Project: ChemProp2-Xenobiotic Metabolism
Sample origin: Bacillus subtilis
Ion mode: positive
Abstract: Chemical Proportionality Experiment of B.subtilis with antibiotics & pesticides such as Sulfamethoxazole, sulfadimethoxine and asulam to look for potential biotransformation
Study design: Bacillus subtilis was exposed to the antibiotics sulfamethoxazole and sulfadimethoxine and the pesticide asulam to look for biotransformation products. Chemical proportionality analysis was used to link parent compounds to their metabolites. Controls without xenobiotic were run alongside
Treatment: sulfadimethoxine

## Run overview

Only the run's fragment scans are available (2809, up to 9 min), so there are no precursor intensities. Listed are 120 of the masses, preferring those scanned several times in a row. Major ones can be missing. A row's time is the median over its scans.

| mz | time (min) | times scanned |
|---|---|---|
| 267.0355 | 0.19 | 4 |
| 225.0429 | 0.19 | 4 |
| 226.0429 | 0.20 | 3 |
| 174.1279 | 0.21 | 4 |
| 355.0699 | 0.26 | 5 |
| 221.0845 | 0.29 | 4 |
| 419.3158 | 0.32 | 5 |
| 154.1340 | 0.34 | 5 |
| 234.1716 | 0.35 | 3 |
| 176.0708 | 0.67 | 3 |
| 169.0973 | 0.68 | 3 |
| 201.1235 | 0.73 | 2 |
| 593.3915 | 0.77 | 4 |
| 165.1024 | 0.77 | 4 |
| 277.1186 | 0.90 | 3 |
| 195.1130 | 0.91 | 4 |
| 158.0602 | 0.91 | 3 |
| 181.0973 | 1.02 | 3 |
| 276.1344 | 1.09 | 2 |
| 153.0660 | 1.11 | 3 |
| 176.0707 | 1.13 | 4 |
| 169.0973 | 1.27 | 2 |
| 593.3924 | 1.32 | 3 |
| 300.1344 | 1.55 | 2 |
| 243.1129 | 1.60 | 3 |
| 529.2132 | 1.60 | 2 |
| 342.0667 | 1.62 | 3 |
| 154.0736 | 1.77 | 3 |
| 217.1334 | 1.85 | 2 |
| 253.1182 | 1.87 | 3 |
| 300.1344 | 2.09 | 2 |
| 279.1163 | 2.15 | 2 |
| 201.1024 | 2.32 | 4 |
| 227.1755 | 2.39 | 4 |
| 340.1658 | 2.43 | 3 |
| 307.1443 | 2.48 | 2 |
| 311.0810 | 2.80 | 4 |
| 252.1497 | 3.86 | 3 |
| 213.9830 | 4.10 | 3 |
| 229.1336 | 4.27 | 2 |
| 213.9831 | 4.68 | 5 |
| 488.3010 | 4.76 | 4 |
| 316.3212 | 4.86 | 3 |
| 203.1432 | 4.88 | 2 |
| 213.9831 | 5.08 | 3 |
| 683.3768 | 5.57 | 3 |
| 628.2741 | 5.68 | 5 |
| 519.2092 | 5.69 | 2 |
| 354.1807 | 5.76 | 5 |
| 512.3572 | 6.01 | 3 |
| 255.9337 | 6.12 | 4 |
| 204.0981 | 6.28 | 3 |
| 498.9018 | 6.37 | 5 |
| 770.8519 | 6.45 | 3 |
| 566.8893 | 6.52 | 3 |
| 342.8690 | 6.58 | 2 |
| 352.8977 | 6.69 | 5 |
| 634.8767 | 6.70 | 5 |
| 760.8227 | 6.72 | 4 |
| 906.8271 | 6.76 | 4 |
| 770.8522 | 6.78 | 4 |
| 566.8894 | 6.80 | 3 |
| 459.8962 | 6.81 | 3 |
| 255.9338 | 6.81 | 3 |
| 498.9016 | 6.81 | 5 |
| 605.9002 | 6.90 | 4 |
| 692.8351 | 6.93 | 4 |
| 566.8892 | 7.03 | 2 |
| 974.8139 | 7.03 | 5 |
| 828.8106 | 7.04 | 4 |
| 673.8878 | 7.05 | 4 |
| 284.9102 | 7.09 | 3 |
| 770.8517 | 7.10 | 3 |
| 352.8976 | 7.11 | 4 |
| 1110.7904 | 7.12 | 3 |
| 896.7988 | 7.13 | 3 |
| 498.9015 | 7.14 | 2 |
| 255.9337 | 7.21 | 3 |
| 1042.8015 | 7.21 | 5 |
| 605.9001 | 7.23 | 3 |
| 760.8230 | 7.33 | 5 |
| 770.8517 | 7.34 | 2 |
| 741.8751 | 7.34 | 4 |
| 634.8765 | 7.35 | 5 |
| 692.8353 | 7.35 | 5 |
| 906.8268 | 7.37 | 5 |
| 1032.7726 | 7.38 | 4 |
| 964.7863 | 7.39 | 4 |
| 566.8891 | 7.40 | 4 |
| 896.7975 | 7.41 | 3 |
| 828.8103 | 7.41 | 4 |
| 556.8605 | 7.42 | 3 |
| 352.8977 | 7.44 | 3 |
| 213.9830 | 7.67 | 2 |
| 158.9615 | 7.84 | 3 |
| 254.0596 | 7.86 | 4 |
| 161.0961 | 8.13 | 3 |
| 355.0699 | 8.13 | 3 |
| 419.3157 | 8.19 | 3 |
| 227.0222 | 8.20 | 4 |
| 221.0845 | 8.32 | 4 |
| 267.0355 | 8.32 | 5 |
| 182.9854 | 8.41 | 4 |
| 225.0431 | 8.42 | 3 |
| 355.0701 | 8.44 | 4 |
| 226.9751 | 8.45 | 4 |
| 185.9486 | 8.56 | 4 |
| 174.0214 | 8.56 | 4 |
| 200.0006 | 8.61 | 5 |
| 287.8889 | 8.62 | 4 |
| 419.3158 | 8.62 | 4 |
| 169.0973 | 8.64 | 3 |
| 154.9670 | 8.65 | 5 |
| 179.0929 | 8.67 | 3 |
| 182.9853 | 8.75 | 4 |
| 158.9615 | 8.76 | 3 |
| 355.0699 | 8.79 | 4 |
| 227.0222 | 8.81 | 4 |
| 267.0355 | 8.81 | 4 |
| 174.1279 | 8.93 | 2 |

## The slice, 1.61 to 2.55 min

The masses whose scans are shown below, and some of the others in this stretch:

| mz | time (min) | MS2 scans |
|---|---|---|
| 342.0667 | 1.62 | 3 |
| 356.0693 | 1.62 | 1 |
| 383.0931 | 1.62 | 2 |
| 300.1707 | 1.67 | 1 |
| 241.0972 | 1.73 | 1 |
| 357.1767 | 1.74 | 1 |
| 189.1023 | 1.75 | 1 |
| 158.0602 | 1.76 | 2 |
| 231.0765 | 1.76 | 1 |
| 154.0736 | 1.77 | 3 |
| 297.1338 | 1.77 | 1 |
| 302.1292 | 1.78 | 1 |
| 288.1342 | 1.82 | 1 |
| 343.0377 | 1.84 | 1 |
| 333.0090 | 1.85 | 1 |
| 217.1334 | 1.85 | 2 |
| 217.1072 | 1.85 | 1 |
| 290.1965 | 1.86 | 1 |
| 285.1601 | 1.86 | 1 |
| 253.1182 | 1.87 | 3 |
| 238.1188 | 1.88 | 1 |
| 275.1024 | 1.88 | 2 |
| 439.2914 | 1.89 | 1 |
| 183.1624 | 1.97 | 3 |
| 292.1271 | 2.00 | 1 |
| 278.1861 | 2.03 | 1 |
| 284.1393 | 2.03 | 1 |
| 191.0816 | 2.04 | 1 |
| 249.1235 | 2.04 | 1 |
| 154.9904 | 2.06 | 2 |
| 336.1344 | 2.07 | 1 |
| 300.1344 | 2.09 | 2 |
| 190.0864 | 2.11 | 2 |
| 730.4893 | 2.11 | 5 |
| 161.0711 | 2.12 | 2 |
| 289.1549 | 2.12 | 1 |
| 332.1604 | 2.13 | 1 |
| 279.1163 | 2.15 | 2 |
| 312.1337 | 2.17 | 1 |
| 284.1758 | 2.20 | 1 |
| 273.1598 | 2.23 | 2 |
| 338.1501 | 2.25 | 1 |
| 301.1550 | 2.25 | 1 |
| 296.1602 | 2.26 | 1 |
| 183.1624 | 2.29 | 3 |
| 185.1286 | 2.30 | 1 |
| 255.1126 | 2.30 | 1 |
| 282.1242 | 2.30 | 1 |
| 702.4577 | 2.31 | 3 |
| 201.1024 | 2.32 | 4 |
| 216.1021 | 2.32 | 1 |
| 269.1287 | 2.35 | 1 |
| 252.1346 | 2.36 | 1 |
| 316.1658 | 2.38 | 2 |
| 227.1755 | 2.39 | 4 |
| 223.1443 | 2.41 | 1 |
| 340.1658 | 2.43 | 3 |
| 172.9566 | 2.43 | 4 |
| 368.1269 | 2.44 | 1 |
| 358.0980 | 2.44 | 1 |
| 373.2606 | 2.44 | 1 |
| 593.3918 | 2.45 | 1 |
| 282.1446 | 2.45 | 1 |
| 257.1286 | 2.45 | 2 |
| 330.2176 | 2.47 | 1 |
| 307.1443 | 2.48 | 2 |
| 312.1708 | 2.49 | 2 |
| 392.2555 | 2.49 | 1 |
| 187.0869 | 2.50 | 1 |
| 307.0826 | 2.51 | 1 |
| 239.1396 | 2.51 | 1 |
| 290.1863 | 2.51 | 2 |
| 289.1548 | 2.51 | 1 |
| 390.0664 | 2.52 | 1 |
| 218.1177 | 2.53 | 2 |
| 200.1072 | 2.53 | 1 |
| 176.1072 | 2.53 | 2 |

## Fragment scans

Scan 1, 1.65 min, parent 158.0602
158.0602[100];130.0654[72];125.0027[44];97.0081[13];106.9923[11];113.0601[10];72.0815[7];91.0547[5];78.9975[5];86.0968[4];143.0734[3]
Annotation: Best ion formula, uncertain: C10H8NO+.

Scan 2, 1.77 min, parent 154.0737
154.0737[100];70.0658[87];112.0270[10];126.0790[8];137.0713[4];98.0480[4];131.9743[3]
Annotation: Mass differences fit C3H6 to 112.0270. Small ions: 137.0713 C7H9N2O+.

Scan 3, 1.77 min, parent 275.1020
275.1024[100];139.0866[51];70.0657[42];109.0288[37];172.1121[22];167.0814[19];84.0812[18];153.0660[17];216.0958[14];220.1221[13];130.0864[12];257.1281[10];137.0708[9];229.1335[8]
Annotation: Small ions: 172.1121 C12H14N+, 167.0814 C8H11N2O2+, 153.0660 C7H9N2O2+, 139.0866 C7H11N2O+, 137.0708 C7H9N2O+, 130.0864 C6H12NO2+, 109.0288 C6H5O2+, 84.0812 C5H10N+. Commonly read as 84.0812 (lysine or pipecolate immonium), though other structures fit.

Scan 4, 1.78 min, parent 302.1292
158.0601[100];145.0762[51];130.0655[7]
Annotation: The ion is C19H16N3O+. Confidence 0.98. Class: Quinolines and derivatives.
Fragment ions:
130.0655: C9H8N+
145.0762: C9H9N2+
158.0601: C10H8NO+

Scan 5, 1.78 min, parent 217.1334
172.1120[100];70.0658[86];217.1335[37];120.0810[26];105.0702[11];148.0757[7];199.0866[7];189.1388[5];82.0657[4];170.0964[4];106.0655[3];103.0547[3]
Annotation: Ion C13H17N2O+, likely [M+H]+ of C13H16N2O; structure open. Confidence 0.76.
Fragment ions:
70.0658: C4H8N+
82.0657: C5H8N+
105.0702: C8H9+
120.0810: C8H10N+ (C5H7NO lost)
148.0757: C9H10NO+ (C4H7N lost)
172.1120: C12H14N+ (CH3NO lost)
189.1388: C12H17N2+ (CO lost)
217.1335: C13H17N2O+ (precursor)

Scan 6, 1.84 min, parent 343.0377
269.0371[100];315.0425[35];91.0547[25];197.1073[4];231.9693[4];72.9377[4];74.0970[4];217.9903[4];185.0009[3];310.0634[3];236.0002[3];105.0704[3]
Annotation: Mass differences fit CO to 315.0425, C2H2O3 to 269.0371. Small ions: 91.0547 C7H7+. Commonly read as 91.0547 (benzyl or tropylium), though other structures fit.

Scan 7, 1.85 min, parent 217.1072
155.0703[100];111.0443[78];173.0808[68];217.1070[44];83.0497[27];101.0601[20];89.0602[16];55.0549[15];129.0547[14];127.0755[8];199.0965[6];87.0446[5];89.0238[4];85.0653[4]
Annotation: The ion is C10H17O5+. Confidence 0.99.
Fragment ions:
55.0549: C4H7+
83.0497: C5H7O+
87.0446: C4H7O2+
89.0238: C3H5O3+
89.0602: C4H9O2+
101.0601: C5H9O2+
111.0443: C6H7O2+
127.0755: C7H11O2+ (C3H6O3 lost)
129.0547: C6H9O3+ (C4H8O2 lost)
155.0703: C8H11O3+ (C2H6O2 lost)
173.0808: C8H13O4+ (C2H4O lost)
199.0965: C10H15O4+ (H2O lost)
217.1070: C10H17O5+ (precursor)

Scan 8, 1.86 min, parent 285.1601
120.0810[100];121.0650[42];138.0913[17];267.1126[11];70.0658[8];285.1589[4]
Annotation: Tentatively 2-amino-N-[2-(4-hydroxyphenyl)ethyl]-3-phenylpropanamide, NC(Cc1ccccc1)C(=O)NCCc1ccc(O)cc1 (C17H20N2O2, [M+H]+). Confidence 0.63. Class: Carboxylic acids and derivatives.
Candidates for C17H20N2O2 [M+H]+, with the chance of each:
2-amino-N-[2-(4-hydroxyphenyl)ethyl]-3-phenylpropanamide, NC(Cc1ccccc1)C(=O)NCCc1ccc(O)cc1 0.63
other 0.37
Fragment ions:
70.0658: C4H8N+
120.0810: C8H10N+
121.0650: C8H9O+
138.0913: C8H12NO+
285.1589: C17H21N2O2+ (precursor)

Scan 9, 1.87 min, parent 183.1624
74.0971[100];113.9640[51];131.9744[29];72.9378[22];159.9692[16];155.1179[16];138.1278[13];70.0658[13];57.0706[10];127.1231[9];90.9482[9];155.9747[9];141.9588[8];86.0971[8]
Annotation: Small ions: 138.1278 C9H16N+, 127.1231 C7H15N2+, 86.0971 C5H12N+.

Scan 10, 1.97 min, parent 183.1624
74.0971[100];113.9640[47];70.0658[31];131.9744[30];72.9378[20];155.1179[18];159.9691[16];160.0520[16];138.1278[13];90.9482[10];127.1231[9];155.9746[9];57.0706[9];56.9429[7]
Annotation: Small ions: 138.1278 C9H16N+, 127.1231 C7H15N2+.

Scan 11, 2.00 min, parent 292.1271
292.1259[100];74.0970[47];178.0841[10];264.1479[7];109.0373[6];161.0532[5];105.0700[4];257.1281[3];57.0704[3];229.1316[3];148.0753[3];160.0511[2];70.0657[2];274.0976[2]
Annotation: The ion is C12H19N3NaO4+. Confidence 0.90. Class: Carboxylic acids and derivatives. This ion alone may not settle the call.
Fragment ions:
57.0704: C4H9+
70.0657: C4H8N+
74.0970: C4H12N+
105.0700: C8H9+
109.0373: C3H6N2NaO+
148.0753: C9H10NO+
160.0511: C8H6N3O+
161.0532: C3H10N2NaO4+
178.0841: C8H13NNaO2+
292.1259: C12H19N3NaO4+ (precursor)

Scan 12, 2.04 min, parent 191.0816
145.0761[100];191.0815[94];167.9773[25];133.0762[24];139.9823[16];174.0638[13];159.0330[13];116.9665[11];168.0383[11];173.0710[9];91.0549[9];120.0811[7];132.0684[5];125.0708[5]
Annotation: Ion C10H11N2O2+, likely [M+H]+ of C10H10N2O2; structure open. Confidence 0.92.
Candidates for C10H10N2O2 [M+H]+, with the chance of each:
2-hydroxy-N-(1H-indol-3-yl)acetamide, O=C(CO)Nc1c[nH]c2ccccc12 0.40
2-hydroxy-N-(1H-indol-2-yl)acetamide, O=C(CO)Nc1cc2ccccc2[nH]1 0.09
other 0.51
Fragment ions:
91.0549: C7H7+
120.0811: C8H10N+ (C2HNO2 lost)
125.0708: C6H9N2O+ (C4H2O lost)
133.0762: C8H9N2+ (C2H2O2 lost)
145.0761: C9H9N2+ (CH2O2 lost)
173.0710: C10H9N2O+ (H2O lost)
191.0815: C10H11N2O2+ (precursor)

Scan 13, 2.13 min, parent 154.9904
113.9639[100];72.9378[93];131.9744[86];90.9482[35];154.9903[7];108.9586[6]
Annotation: Likely inorganic or metal-containing ion. Confidence 0.80.

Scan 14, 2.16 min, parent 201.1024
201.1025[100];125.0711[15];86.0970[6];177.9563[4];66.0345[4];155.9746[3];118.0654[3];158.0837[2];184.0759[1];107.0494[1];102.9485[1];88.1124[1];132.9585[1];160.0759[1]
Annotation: Ion C12H13N2O+, likely [M+H]+ of C12H12N2O; structure open. Confidence 0.73.
Fragment ions:
66.0345: C4H4N+
107.0494: C7H7O+ (C5H6N2 lost)
118.0654: C8H8N+ (C4H5NO lost)
125.0711: C6H9N2O+ (C6H4 lost)
158.0837: C10H10N2+•
160.0759: C10H10NO+ (C2H3N lost)
184.0759: C12H10NO+ (NH3 lost)
201.1025: C12H13N2O+ (precursor)

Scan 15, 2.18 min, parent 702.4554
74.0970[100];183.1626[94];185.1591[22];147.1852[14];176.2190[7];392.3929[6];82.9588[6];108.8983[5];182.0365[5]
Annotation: Small ions: 74.0970 C4H12N+. Tentative formulas, best first: C38H65NNaO9+, score 0.22.

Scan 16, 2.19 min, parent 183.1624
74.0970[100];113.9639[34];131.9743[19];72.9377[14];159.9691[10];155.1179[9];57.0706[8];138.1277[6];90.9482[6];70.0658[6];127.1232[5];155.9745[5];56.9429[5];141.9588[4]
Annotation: Small ions: 138.1277 C9H16N+, 127.1232 C7H15N2+, 74.0970 C4H12N+.

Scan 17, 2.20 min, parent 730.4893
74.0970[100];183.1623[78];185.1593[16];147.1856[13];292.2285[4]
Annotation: Tentative formulas, best first: C42H68NO9+, score 0.52. Top candidate: [M+H]+ of C42H67NO9. Assuming C42H68NO9+: peaks explained: 292.2285 C18H30NO2+, 74.0970 C4H12N+.

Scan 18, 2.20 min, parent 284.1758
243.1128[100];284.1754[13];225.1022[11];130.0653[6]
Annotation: Mass differences fit C3H9N to 225.1022. Small ions: 130.0653 C9H8N+.

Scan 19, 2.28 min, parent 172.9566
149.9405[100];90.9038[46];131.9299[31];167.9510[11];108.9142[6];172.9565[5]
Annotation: Likely inorganic or metal-containing ion. Confidence 0.80.

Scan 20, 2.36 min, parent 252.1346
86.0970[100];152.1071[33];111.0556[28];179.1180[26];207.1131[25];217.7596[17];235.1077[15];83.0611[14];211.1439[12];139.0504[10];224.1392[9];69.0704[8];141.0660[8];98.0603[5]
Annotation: Ion C12H18N3O3+, likely [M+H]+ of C12H17N3O3; structure open. Confidence 0.78.
Fragment ions:
69.0704: C5H9+
83.0611: C4H7N2+
86.0970: C5H12N+
98.0603: C5H8NO+
111.0556: C5H7N2O+
139.0504: C6H7N2O2+
141.0660: C6H9N2O2+
152.1071: C9H14NO+
179.1180: C10H15N2O+ (C2H3NO2 lost)
207.1131: C11H15N2O2+ (CH3NO lost)
224.1392: C11H18N3O2+ (CO lost)
235.1077: C12H15N2O3+ (NH3 lost)

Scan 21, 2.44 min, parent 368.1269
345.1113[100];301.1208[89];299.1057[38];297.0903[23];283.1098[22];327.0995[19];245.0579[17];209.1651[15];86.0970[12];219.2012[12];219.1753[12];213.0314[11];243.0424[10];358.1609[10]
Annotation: Likely iron adduct ion: FeC15H26N3O4+. Confidence 0.84.

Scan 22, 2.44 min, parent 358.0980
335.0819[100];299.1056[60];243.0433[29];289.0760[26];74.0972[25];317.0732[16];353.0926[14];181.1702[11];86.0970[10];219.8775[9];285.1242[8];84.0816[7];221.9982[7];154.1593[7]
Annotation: Small ions: 154.1593 C10H20N+, 86.0970 C5H12N+.

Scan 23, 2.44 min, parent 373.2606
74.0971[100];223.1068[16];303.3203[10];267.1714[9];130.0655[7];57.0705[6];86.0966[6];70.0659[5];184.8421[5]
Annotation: Small ions: 130.0655 C9H8N+, 86.0966 C5H12N+.

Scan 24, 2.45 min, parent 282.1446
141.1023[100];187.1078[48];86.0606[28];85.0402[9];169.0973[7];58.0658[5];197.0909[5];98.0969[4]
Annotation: Ion C13H20N3O4+, likely [M+H]+ of C13H19N3O4; structure open. Confidence 0.89.
Candidates for C13H19N3O4 [M+H]+, with the chance of each:
CC(C)CC1NC(=O)N(CC(=O)N2CCCC2=O)C1=O (in silico) 0.16
other 0.84
Fragment ions:
58.0658: C3H8N+
85.0402: C3H5N2O+
86.0606: C4H8NO+
141.1023: C7H13N2O+
169.0973: C8H13N2O2+
187.1078: C8H15N2O3+ (C5H5NO lost)

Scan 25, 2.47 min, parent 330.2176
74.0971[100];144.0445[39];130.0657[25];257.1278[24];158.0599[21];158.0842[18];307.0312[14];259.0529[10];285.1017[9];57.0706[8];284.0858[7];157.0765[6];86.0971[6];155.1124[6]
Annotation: Small ions: 158.0599 C10H8NO+, 157.0765 C10H9N2+, 130.0657 C9H8N+. Commonly read as 130.0657 (indole methylene), though other structures fit.

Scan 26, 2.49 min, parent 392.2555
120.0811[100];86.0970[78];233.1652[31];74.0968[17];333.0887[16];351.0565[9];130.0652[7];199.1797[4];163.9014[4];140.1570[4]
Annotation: Tentatively Phe-Leu-Leu, CC(C)CC(NC(=O)C(CC(C)C)NC(=O)C(N)Cc1ccccc1)C(=O)O or a related isomer (C21H33N3O4, [M+H]+). Confidence 0.53. Class: Polypeptides.
Fragment ions:
74.0968: C4H12N+
86.0970: C5H12N+
120.0811: C8H10N+
130.0652: C9H8N+
233.1652: C14H21N2O+

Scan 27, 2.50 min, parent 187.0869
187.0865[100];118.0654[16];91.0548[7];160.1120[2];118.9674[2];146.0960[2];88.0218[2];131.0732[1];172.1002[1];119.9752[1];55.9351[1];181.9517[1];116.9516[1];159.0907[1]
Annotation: Best ion formula, uncertain: C11H11N2O+. Confidence 0.81.
Candidates for C11H10N2O [M+H]+, with the chance of each:
4-benzylidene-2-methyl-1H-imidazol-5-one, CC1=NC(=Cc2ccccc2)C(=O)N1 0.19
other 0.81
Fragment ions:
91.0548: C7H7+ (C4H4N2O lost)
118.0654: C8H8N+ (C3H3NO lost)
187.0865: C11H11N2O+ (precursor)

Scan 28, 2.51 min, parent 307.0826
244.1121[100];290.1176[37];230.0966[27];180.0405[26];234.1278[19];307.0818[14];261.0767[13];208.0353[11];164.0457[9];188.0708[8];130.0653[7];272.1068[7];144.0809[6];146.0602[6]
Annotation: Mass differences fit CH2O2 to 261.0767. Small ions: 144.0809 C10H10N+, 130.0653 C9H8N+.

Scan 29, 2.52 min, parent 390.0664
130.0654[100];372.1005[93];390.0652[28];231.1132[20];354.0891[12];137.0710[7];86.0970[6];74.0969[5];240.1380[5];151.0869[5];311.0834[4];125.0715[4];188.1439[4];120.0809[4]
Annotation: Mass differences fit HCl to 354.0891. Small ions: 137.0710 C7H9N2O+, 130.0654 C9H8N+, 86.0970 C5H12N+, 74.0969 C4H12N+. Commonly read as 130.0654 (indole methylene), though other structures fit.

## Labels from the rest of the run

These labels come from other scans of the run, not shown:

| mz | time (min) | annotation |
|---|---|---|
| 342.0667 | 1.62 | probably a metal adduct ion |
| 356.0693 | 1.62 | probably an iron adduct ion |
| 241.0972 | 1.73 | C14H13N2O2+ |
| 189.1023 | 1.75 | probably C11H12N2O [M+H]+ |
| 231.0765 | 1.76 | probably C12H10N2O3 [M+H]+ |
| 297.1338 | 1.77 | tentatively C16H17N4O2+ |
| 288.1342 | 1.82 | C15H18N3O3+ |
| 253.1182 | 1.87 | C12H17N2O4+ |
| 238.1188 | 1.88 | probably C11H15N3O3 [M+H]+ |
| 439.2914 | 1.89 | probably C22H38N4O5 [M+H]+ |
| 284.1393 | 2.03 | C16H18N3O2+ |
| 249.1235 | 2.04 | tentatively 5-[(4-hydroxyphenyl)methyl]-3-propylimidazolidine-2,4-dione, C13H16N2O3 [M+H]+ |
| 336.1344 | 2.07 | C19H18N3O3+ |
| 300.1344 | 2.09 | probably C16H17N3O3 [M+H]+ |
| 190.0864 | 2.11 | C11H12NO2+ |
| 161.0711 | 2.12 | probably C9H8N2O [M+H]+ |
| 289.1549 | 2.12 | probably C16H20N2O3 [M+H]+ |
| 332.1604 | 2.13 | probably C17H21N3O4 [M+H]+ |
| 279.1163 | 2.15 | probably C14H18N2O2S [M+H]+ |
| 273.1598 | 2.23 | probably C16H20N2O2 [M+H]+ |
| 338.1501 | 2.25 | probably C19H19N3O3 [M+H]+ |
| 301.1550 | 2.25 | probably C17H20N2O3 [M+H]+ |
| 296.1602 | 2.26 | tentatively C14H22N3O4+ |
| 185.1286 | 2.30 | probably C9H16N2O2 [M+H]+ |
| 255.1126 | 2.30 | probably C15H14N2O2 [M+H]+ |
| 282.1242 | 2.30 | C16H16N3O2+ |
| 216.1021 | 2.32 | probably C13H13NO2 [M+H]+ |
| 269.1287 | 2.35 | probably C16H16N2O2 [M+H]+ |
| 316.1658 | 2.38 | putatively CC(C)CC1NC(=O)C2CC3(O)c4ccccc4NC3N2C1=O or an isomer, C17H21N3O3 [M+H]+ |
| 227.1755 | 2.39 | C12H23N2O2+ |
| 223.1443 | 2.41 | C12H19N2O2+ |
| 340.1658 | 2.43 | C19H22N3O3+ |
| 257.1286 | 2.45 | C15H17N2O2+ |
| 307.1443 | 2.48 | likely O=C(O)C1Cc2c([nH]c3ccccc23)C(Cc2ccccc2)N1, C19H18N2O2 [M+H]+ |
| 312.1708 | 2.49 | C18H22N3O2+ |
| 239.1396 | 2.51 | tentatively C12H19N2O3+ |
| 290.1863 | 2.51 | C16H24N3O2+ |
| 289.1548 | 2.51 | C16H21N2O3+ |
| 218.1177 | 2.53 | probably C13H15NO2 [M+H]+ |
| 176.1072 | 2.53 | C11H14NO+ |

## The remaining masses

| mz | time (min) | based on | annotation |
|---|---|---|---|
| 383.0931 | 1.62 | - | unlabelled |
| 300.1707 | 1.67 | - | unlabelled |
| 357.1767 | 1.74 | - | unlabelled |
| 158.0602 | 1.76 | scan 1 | tentatively C10H8NO+ |
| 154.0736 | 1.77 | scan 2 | unlabelled |
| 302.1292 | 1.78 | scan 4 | C19H16N3O+ |
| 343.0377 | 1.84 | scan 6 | unlabelled |
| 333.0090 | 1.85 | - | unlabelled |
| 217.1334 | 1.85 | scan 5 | probably C13H16N2O [M+H]+ |
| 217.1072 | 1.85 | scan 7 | C10H17O5+ |
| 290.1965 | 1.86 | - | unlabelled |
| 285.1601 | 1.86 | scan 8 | tentatively 2-amino-N-[2-(4-hydroxyphenyl)ethyl]-3-phenylpropanamide, C17H20N2O2 [M+H]+ |
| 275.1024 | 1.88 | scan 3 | unlabelled |
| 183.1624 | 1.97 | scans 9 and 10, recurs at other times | unlabelled (perhaps background, or a peak's tail) |
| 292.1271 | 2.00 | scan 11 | probably C12H19N3NaO4+ |
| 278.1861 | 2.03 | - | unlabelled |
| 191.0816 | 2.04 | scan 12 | probably C10H10N2O2 [M+H]+ |
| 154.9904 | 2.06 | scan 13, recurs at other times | probably an inorganic or metal-containing ion (perhaps background, or a peak's tail) |
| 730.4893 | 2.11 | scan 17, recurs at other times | unlabelled (perhaps background, or a peak's tail) |
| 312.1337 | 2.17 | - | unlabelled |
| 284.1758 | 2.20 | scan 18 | unlabelled |
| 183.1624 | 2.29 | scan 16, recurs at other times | unlabelled (perhaps background, or a peak's tail) |
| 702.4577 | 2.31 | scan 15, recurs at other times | unlabelled (perhaps background, or a peak's tail) |
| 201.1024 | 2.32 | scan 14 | probably C12H12N2O [M+H]+ |
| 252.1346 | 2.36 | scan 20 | probably C12H17N3O3 [M+H]+ |
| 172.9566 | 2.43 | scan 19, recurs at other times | probably an inorganic or metal-containing ion (perhaps background, or a peak's tail) |
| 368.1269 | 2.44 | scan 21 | probably an iron adduct ion |
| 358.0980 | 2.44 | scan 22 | unlabelled |
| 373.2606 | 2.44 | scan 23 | unlabelled |
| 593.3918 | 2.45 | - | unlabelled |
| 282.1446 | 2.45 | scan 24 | probably C13H19N3O4 [M+H]+ |
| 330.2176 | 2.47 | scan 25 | unlabelled |
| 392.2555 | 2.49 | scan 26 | tentatively Phe-Leu-Leu or an isomer, C21H33N3O4 [M+H]+ |
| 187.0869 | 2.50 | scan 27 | tentatively C11H11N2O+ |
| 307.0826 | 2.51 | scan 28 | unlabelled |
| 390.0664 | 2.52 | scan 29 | unlabelled |
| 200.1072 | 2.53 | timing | probably [M+H-H2O]+ of the molecule that gives 218.1177 (C13H15NO2) |

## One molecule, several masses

- At 2.53 min, 2 masses probably come from one molecule, C13H15NO2: 218.1177 [M+H]+ and 200.1072 [M+H-H2O]+.